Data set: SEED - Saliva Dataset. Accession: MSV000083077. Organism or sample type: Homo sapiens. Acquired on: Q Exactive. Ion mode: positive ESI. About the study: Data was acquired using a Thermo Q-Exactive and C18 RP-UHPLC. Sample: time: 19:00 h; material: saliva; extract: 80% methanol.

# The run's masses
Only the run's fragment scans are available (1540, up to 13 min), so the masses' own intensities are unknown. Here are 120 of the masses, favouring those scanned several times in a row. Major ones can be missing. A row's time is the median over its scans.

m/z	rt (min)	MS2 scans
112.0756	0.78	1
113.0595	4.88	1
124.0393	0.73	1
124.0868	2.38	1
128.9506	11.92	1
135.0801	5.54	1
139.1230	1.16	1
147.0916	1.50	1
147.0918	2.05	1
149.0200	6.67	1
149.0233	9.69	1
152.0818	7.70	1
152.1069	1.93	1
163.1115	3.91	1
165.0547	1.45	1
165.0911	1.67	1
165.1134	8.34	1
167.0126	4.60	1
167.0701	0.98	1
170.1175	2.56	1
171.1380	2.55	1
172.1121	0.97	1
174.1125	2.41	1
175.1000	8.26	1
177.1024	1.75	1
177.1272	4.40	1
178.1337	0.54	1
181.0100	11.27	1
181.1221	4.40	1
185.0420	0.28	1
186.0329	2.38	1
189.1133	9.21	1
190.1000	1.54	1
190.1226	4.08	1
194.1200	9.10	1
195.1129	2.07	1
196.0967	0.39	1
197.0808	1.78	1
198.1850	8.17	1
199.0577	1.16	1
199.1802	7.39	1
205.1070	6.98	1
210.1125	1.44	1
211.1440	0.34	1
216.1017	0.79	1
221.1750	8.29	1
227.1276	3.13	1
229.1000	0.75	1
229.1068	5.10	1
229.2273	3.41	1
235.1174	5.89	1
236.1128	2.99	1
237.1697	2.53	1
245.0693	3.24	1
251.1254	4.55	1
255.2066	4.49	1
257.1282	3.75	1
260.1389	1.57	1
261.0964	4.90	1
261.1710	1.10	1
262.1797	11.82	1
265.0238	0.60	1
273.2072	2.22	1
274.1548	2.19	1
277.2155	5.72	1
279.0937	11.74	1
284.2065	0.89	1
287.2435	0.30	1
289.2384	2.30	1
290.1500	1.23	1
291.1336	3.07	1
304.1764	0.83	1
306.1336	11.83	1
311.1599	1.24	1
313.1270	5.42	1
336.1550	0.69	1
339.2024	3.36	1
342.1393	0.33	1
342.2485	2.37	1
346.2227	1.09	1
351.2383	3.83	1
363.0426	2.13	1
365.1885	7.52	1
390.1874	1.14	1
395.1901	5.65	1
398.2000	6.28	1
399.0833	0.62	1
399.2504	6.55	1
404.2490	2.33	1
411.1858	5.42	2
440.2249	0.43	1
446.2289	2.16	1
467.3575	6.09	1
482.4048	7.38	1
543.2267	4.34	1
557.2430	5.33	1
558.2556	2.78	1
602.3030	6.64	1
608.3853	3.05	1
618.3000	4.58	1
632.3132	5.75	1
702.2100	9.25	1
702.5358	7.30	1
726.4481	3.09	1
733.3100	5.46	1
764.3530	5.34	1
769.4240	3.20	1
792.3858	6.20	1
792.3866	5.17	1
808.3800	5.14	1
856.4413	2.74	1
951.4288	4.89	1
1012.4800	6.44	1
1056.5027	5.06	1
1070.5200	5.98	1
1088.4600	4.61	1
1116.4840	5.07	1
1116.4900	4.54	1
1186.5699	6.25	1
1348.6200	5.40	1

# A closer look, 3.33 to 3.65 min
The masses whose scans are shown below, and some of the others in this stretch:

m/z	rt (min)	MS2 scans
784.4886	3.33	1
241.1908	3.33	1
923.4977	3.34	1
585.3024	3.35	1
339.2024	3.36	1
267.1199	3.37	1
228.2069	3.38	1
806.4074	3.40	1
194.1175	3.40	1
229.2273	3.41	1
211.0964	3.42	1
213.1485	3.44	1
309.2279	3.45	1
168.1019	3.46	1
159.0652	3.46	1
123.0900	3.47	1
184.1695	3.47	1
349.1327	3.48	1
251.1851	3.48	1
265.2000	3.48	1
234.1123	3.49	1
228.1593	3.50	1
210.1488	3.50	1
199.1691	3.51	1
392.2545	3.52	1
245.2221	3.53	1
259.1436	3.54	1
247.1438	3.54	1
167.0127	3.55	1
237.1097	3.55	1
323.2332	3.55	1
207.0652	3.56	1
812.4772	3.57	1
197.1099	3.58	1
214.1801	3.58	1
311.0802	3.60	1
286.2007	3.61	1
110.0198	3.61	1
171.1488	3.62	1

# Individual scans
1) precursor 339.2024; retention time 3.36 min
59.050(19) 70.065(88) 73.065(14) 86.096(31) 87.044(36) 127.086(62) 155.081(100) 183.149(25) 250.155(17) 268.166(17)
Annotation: Ion C16H27N4O4+, likely [M+H]+ of C16H26N4O4; structure open. Confidence 0.89.
Peaks: 59.050: C3H7O+ | 70.065: C4H8N+ | 73.065: C4H9O+ | 86.096: C5H12N+ | 87.044: C4H7O2+ | 127.086: C6H11N2O+ | 155.081: C7H11N2O2+ | 183.149: C10H19N2O+ | 250.155: C13H20N3O2+ | 268.166: C13H22N3O3+

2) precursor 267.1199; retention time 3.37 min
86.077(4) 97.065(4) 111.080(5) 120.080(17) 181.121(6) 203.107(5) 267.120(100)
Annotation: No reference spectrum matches. No confident formula. By mass alone: 120.080 C8H10N+, 97.065 C6H9O+. Possible markers: 120.080 (phenylalanine immonium).

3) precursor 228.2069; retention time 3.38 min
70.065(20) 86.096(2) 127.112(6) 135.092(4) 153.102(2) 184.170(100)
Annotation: Tentative composition C12H26N3O+. Confidence 0.68.
Peaks: 70.065: C4H8N+ | 127.112: C8H15O+ | 184.170: C11H22NO+

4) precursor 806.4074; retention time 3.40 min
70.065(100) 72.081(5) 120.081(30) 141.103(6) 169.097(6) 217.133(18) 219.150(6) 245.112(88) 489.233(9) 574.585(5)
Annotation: Likely CC(NC(=O)C(NC(=O)C(N)Cc1ccccc1)C(C)C)C(=O)N1CCCC1C(=O)NC(Cc1ccccc1)C(=O)N1CCCC1C(=O)NC(CCC(=O)O)C(=O)O or a close isomer (C41H55N7O10, [M+H]+). Confidence 0.73. Class: Carboxylic acids and derivatives.
Peaks: 70.065: C4H8N+ | 72.081: C4H10N+ | 120.081: C8H10N+ | 141.103: C7H13N2O+ | 169.097: C8H13N2O2+ | 217.133: C13H17N2O+ | 219.150: C13H19N2O+ | 245.112: C10H17N2O5+

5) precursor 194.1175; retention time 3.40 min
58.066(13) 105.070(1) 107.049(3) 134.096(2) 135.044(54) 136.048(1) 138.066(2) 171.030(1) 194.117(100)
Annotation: Tentatively (4-carboxyphenyl)methyl-trimethylazanium, C[N+](C)(C)Cc1ccc(C(=O)O)cc1 (C11H16NO2, [M]+). Confidence 0.56.
Peaks: 58.066: C3H8N+ | 107.049: C7H7O+ | 135.044: C8H7O2+ | 194.117: precursor
Structure candidates for C11H16NO2 [M]+, most likely first: (4-carboxyphenyl)methyl-trimethylazanium, C[N+](C)(C)Cc1ccc(C(=O)O)cc1 56% | (3-carboxyphenyl)methyl-trimethylazanium, C[N+](C)(C)Cc1cccc(C(=O)O)c1 6% | not listed 38%

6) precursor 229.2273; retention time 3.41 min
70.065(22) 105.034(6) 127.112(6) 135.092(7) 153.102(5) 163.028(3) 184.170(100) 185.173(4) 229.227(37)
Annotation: Likely N-[3-(dimethylamino)propyl]octanamide, CCCCCCCC(=O)NCCCN(C)C (C13H28N2O, [M+H]+). Confidence 0.75. Class: Fatty Acyls.
Peaks: 70.065: C4H8N+ | 127.112: C8H15O+ | 184.170: C11H22NO+ | 229.227: precursor
Structure candidates for C13H28N2O [M+H]+, most likely first: N-[3-(dimethylamino)propyl]octanamide, CCCCCCCC(=O)NCCCN(C)C 75% | not listed 25%

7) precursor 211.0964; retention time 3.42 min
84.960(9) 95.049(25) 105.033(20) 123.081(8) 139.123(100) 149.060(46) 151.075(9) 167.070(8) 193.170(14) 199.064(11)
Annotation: Ion C11H15O4+, likely [M+H]+ of C11H14O4; structure open.

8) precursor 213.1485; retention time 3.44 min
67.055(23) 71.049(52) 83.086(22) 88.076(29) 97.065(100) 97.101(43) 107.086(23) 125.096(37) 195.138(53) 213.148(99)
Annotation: Composition C12H21O3+; not identified further. Confidence 1.00.
Peaks: 67.055: C5H7+ | 71.049: C4H7O+ | 83.086: C6H11+ | 97.065: C6H9O+ | 97.101: C7H13+ | 107.086: C8H11+ | 125.096: C8H13O+ | 195.138: C12H19O2+ | 213.148: precursor

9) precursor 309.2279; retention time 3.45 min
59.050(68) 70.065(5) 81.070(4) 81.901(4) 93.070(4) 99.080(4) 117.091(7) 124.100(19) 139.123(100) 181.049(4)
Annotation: Tentative composition C15H33O6+. This scan alone may not settle the call. Much of the strong signal is not assigned to this ion.

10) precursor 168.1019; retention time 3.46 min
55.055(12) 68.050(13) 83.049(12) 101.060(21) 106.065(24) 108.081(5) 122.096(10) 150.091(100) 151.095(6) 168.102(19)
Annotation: Ion C9H14NO2+, likely [M+H]+ of C9H13NO2; structure open. Confidence 0.99.
Peaks: 55.055: C4H7+ | 68.050: C4H6N+ | 83.049: C5H7O+ | 101.060: C5H9O2+ | 106.065: C7H8N+ | 108.081: C7H10N+ | 122.096: C8H12N+ | 150.091: C9H12NO+ | 168.102: precursor
Structure candidates for C9H13NO2 [M+H]+, most likely first: 5-pyrrol-1-ylpentanoic acid, O=C(O)CCCCn1cccc1 45% | 3-methyl-4-(1H-pyrrol-2-yl)butanoic acid, CC(CC(=O)O)Cc1ccc[nH]1 7% | 3-methyl-4-(1H-pyrrol-3-yl)butanoic acid, CC(CC(=O)O)Cc1cc[nH]c1 5% | 3-methyl-4-pyrrol-1-ylbutanoic acid, CC(CC(=O)O)Cn1cccc1 4% | not listed 39%

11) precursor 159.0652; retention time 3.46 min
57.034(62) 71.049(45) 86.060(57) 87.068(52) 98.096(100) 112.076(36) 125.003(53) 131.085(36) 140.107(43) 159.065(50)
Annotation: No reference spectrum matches. No confident formula. By mass alone: 86.060 C4H8NO+, 71.049 C4H7O+, 57.034 C3H5O+.

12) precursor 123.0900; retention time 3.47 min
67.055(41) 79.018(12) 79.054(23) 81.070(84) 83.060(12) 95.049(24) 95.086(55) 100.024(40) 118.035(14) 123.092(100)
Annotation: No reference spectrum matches. No confident formula. By mass alone: 95.086 C7H11+, 83.060 C4H7N2+, 81.070 C6H9+, 79.054 C6H7+.

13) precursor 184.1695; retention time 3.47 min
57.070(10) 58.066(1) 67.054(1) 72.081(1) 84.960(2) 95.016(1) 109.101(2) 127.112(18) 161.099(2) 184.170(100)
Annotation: Composition C11H22NO+; not identified further. May be an in-source fragment. Confidence 0.99.
Peaks: 57.070: C4H9+ | 58.066: C3H8N+ | 67.054: C5H7+ | 72.081: C4H10N+ | 109.101: C8H13+ | 127.112: C8H15O+ | 184.170: precursor

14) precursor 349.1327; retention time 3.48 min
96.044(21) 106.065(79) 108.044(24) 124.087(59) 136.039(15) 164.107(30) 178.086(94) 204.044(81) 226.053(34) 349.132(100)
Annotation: Tentatively Cc1cc(C)nc(NS(=O)(=O)c2ccc(NC(=O)C(C)C)cc2)n1 or a related isomer (C16H20N4O3S, [M+H]+). Confidence 0.51.
Peaks: 96.044: C5H6NO+ | 106.065: C7H8N+ | 108.044: C6H6NO+ | 124.087: C6H10N3+ | 136.039: C7H6NO2+ | 164.107: C10H14NO+ | 178.086: C10H12NO2+ | 226.053: C10H12NO3S+ | 349.132: precursor

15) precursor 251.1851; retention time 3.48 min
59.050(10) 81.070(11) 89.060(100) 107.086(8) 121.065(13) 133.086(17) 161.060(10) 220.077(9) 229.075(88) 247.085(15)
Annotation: Ion C12H27O5+, likely [M+H]+ of C12H26O5; structure open. Confidence 0.94.
Peaks: 59.050: C3H7O+ | 81.070: C6H9+ | 89.060: C4H9O2+ | 107.086: C8H11+ | 121.065: C8H9O+ | 133.086: C6H13O3+
Structure candidates for C12H26O5 [M+H]+, most likely first: Tetraethyleneglycol monobutyl ether, CCCCOCCOCCOCCOCCO 12% | not listed 88%

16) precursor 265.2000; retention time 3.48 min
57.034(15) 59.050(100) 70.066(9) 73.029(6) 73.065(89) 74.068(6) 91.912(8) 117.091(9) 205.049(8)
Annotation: Ion C13H29O5+, likely [M+H]+ of C13H28O5; structure open. Confidence 0.96.
Peaks: 57.034: C3H5O+ | 59.050: C3H7O+ | 73.029: C3H5O2+ | 73.065: C4H9O+ | 117.091: C6H13O2+
Structure candidates for C13H28O5 [M+H]+, most likely first: 3-[3-[3-(3-methoxypropoxy)propoxy]propoxy]propan-1-ol, COCCCOCCCOCCCOCCCO 14% | CCOCCOCCCOCCCOCCCO (in silico) 5% | not listed 81%

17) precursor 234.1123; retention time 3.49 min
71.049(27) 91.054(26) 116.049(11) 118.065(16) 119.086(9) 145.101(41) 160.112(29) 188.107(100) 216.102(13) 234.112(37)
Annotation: Ion C13H16NO3+, likely [M+H]+ of C13H15NO3; structure open. Confidence 0.94.
Peaks: 71.049: C4H7O+ | 91.054: C7H7+ | 116.049: C8H6N+ | 118.065: C8H8N+ | 119.086: C9H11+ | 145.101: C11H13+ | 160.112: C11H14N+ | 188.107: C12H14NO+ | 216.102: C13H14NO2+ | 234.112: precursor

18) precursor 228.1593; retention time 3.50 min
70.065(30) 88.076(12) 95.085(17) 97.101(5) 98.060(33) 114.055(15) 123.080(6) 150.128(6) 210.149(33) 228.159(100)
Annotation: Composition C12H22NO3+; not identified further. Confidence 0.99.
Peaks: 70.065: C4H8N+ | 88.076: C4H10NO+ | 95.085: C7H11+ | 97.101: C7H13+ | 98.060: C5H8NO+ | 114.055: C5H8NO2+ | 123.080: C8H11O+ | 150.128: C10H16N+ | 210.149: C12H20NO2+ | 228.159: precursor

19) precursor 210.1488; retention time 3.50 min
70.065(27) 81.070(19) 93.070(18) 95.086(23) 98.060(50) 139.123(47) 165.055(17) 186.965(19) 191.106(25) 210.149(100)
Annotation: Composition C12H20NO2+; not identified further. Confidence 0.96.
Peaks: 70.065: C4H8N+ | 81.070: C6H9+ | 93.070: C7H9+ | 95.086: C7H11+ | 98.060: C5H8NO+ | 210.149: precursor

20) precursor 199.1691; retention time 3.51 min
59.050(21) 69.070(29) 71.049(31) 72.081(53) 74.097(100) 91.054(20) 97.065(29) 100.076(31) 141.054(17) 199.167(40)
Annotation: Composition C12H23O2+; not identified further.

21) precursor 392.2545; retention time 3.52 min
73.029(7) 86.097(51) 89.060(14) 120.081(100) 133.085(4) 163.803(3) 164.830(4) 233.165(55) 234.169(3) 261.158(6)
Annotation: Tentatively Phe-Leu-Ile, CCC(C)C(NC(=O)C(CC(C)C)NC(=O)C(N)Cc1ccccc1)C(=O)O or a related isomer (C21H33N3O4, [M+H]+). Confidence 0.52.
Peaks: 73.029: C3H5O2+ | 86.097: C5H12N+ | 120.081: C8H10N+ | 233.165: C14H21N2O+

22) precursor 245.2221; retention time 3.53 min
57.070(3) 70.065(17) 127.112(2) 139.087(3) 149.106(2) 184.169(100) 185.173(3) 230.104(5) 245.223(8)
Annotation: Ion C13H29N2O2+, likely [M+H]+ of C13H28N2O2; structure open. Confidence 0.92.
Peaks: 70.065: C4H8N+ | 184.169: C11H22NO+ | 245.223: precursor
Structure candidates for C13H28N2O2 [M+H]+, most likely first: N,N-dimethyl-3-(octanoylamino)propan-1-amine oxide, CCCCCCCC(=O)NCCC[N+](C)(C)[O-] 51% | not listed 49%

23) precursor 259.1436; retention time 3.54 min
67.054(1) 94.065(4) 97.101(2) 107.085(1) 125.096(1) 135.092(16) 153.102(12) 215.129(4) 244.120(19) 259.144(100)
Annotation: Ion C15H19N2O2+, likely [M+H]+ of C15H18N2O2; structure open. Confidence 0.97.
Peaks: 67.054: C5H7+ | 94.065: C6H8N+ | 97.101: C7H13+ | 107.085: C8H11+ | 125.096: C8H13O+ | 135.092: C8H11N2+ | 153.102: C8H13N2O+ | 244.120: C14H16N2O2+• | 259.144: precursor
Structure candidates for C15H18N2O2 [M+H]+, most likely first: COc1cc(Cc2nc(C)c(C)nc2C)ccc1O (in silico) 13% | COc1ccc(Cc2nc(C)c(C)nc2C)cc1O (in silico) 4% | not listed 83%

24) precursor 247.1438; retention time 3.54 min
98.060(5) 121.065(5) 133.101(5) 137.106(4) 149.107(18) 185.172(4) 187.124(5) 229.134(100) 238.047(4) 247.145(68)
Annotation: Composition C14H19N2O2+; not identified further. Confidence 0.94.
Peaks: 98.060: C5H8NO+ | 121.065: C8H9O+ | 133.101: C10H13+ | 149.107: C9H13N2+ | 229.134: C14H17N2O+ | 247.145: precursor

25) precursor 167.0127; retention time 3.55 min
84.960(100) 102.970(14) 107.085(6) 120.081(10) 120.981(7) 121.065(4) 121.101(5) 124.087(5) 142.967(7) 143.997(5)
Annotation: Reads as calcium adduct ion (CaC5H7N2O2+). Confidence 0.86.

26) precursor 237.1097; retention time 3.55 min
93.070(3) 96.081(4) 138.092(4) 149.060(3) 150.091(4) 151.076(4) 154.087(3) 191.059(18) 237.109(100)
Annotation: Composition C11H18NaO4+; not identified further. Another ion of the same compound would help confirm this.

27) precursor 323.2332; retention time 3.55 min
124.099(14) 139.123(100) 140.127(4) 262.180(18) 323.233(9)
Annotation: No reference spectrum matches. Ranked ion formulas (unconfirmed): C18H31N2O3+ 0.77. The first would be C18H30N2O3 as [M+H]+. Under C18H31N2O3+: assigned product ions: 262.180 C16H24NO2+, 139.123 C8H15N2+.

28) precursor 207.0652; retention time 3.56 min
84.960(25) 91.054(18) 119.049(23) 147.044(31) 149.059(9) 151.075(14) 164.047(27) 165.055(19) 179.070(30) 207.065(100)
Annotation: Composition C11H11O4+; not identified further. Confidence 1.00.
Peaks: 91.054: C7H7+ | 119.049: C8H7O+ | 147.044: C9H7O2+ | 149.059: C9H9O2+ | 151.075: C9H11O2+ | 164.047: C9H8O3+• | 165.055: C9H9O3+ | 179.070: C10H11O3+ | 207.065: precursor

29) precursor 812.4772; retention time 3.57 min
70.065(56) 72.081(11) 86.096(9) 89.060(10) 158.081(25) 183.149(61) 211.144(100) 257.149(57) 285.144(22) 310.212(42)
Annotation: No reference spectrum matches. No confident formula. By mass alone: 158.081 C7H12NO3+, 89.060 C4H9O2+, 86.096 C5H12N+, 72.081 C4H10N+, 70.065 C4H8N+. Possible markers: 70.065 (proline immonium).

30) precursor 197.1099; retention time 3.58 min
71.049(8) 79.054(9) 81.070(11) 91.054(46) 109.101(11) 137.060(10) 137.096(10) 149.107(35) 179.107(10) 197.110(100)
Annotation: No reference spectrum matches. No confident formula. Precursor loses CH4S to 149.107. By mass alone: 149.107 C9H13N2+, 109.101 C8H13+, 91.054 C7H7+, 81.070 C6H9+, 79.054 C6H7+. Possible markers: 91.054 (benzyl or tropylium).

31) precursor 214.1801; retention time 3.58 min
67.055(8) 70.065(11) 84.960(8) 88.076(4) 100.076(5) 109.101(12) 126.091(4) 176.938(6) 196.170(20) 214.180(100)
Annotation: Composition C12H24NO2+; not identified further. Confidence 1.00.
Peaks: 67.055: C5H7+ | 70.065: C4H8N+ | 88.076: C4H10NO+ | 100.076: C5H10NO+ | 109.101: C8H13+ | 126.091: C7H12NO+ | 196.170: C12H22NO+ | 214.180: precursor

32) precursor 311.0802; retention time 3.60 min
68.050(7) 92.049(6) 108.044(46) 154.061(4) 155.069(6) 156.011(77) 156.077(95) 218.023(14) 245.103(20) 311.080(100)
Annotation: Neutral formula C12H14N4O4S ([M+H]+); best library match Sulfadimethoxine, SMILES COc1cc(NS(=O)(=O)c2ccc(N)cc2)nc(OC)n1. Could also be Sulfadoxine (COc1ncnc(NS(=O)(=O)c2ccc(N)cc2)c1OC).
Peaks: 92.049: C6H6N+ | 108.044: C6H6NO+ | 154.061: C6H8N3O2+ | 156.011: C6H6NO2S+ | 156.077: C6H10N3O2+ | 218.023: C6H8N3O4S+ | 245.103: C12H13N4O2+ | 311.080: precursor

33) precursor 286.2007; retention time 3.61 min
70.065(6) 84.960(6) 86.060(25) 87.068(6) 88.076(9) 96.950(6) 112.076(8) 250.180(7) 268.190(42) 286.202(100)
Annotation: Composition C15H28NO4+; not identified further. Confidence 0.96.
Peaks: 70.065: C4H8N+ | 86.060: C4H8NO+ | 88.076: C4H10NO+ | 112.076: C6H10NO+ | 250.180: C15H24NO2+ | 268.190: C15H26NO3+ | 286.202: precursor

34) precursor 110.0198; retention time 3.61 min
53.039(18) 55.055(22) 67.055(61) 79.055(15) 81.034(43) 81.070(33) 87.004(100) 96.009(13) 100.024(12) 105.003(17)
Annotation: Likely inorganic or metal-containing ion. This scan alone may not settle the call. Confidence 0.89.

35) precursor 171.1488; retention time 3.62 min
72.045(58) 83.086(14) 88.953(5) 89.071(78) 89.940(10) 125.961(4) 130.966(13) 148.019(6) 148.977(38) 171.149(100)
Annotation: Ion C9H19N2O+, likely [M+H]+ of C9H18N2O; structure open. Confidence 0.87.
Peaks: 72.045: C3H6NO+ | 83.086: C6H11+ | 89.071: C3H9N2O+ | 171.149: precursor
Structure candidates for C9H18N2O [M+H]+, most likely first: 3-Cyclohexyl-1,1-dimethylurea, CN(C)C(=O)NC1CCCCC1 24% | not listed 76%

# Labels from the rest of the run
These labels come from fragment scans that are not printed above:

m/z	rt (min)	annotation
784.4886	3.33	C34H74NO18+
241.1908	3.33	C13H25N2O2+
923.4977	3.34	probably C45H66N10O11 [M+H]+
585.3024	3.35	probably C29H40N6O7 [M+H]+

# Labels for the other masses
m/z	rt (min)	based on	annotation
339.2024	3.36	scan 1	probably C16H26N4O4 [M+H]+
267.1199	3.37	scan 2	no label
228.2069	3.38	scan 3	tentatively C12H26N3O+
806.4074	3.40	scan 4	likely CC(NC(=O)C(NC(=O)C(N)Cc1ccccc1)C(C)C)C(=O)N1CCCC1C(=O)NC(Cc1ccccc1)C(=O)N1CCCC1C(=O)NC(CCC(=O)O)C(=O)O or an isomer, C41H55N7O10 [M+H]+
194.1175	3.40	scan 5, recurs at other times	tentatively (4-carboxyphenyl)methyl-trimethylazanium, C11H16NO2 [M]+, usually a lab contaminant (perhaps background, or a peak's tail)
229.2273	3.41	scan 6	likely N-[3-(dimethylamino)propyl]octanamide, C13H28N2O [M+H]+, usually a lab contaminant
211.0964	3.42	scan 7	probably C11H14O4 [M+H]+
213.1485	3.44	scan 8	C12H21O3+
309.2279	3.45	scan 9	tentatively C15H33O6+ (the spectrum may be mixed)
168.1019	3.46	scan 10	probably C9H13NO2 [M+H]+
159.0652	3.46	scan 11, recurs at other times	no label (perhaps background, or a peak's tail)
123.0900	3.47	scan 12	no label
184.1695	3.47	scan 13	C11H22NO+
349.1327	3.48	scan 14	tentatively Cc1cc(C)nc(NS(=O)(=O)c2ccc(NC(=O)C(C)C)cc2)n1 or an isomer, C16H20N4O3S [M+H]+
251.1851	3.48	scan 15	probably C12H26O5 [M+H]+
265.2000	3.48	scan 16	probably C13H28O5 [M+H]+
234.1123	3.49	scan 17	probably C13H15NO3 [M+H]+
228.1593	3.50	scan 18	C12H22NO3+
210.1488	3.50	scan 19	C12H20NO2+
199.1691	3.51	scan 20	probably C12H23O2+
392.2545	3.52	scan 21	tentatively Phe-Leu-Ile or an isomer, C21H33N3O4 [M+H]+
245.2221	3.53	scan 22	probably C13H28N2O2 [M+H]+
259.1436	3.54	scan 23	probably C15H18N2O2 [M+H]+
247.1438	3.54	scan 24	C14H19N2O2+
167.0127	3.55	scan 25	probably a calcium adduct ion
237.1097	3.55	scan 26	probably C11H18NaO4+
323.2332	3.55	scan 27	no label
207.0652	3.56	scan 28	C11H11O4+
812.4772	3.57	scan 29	no label
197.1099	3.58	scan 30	no label
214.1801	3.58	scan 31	C12H24NO2+
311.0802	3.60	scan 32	putatively Sulfadimethoxine or an isomer, C12H14N4O4S [M+H]+, often an added standard
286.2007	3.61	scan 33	C15H28NO4+
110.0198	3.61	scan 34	probably an inorganic or metal-containing ion
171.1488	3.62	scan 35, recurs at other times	probably C9H18N2O [M+H]+ (perhaps background, or a peak's tail)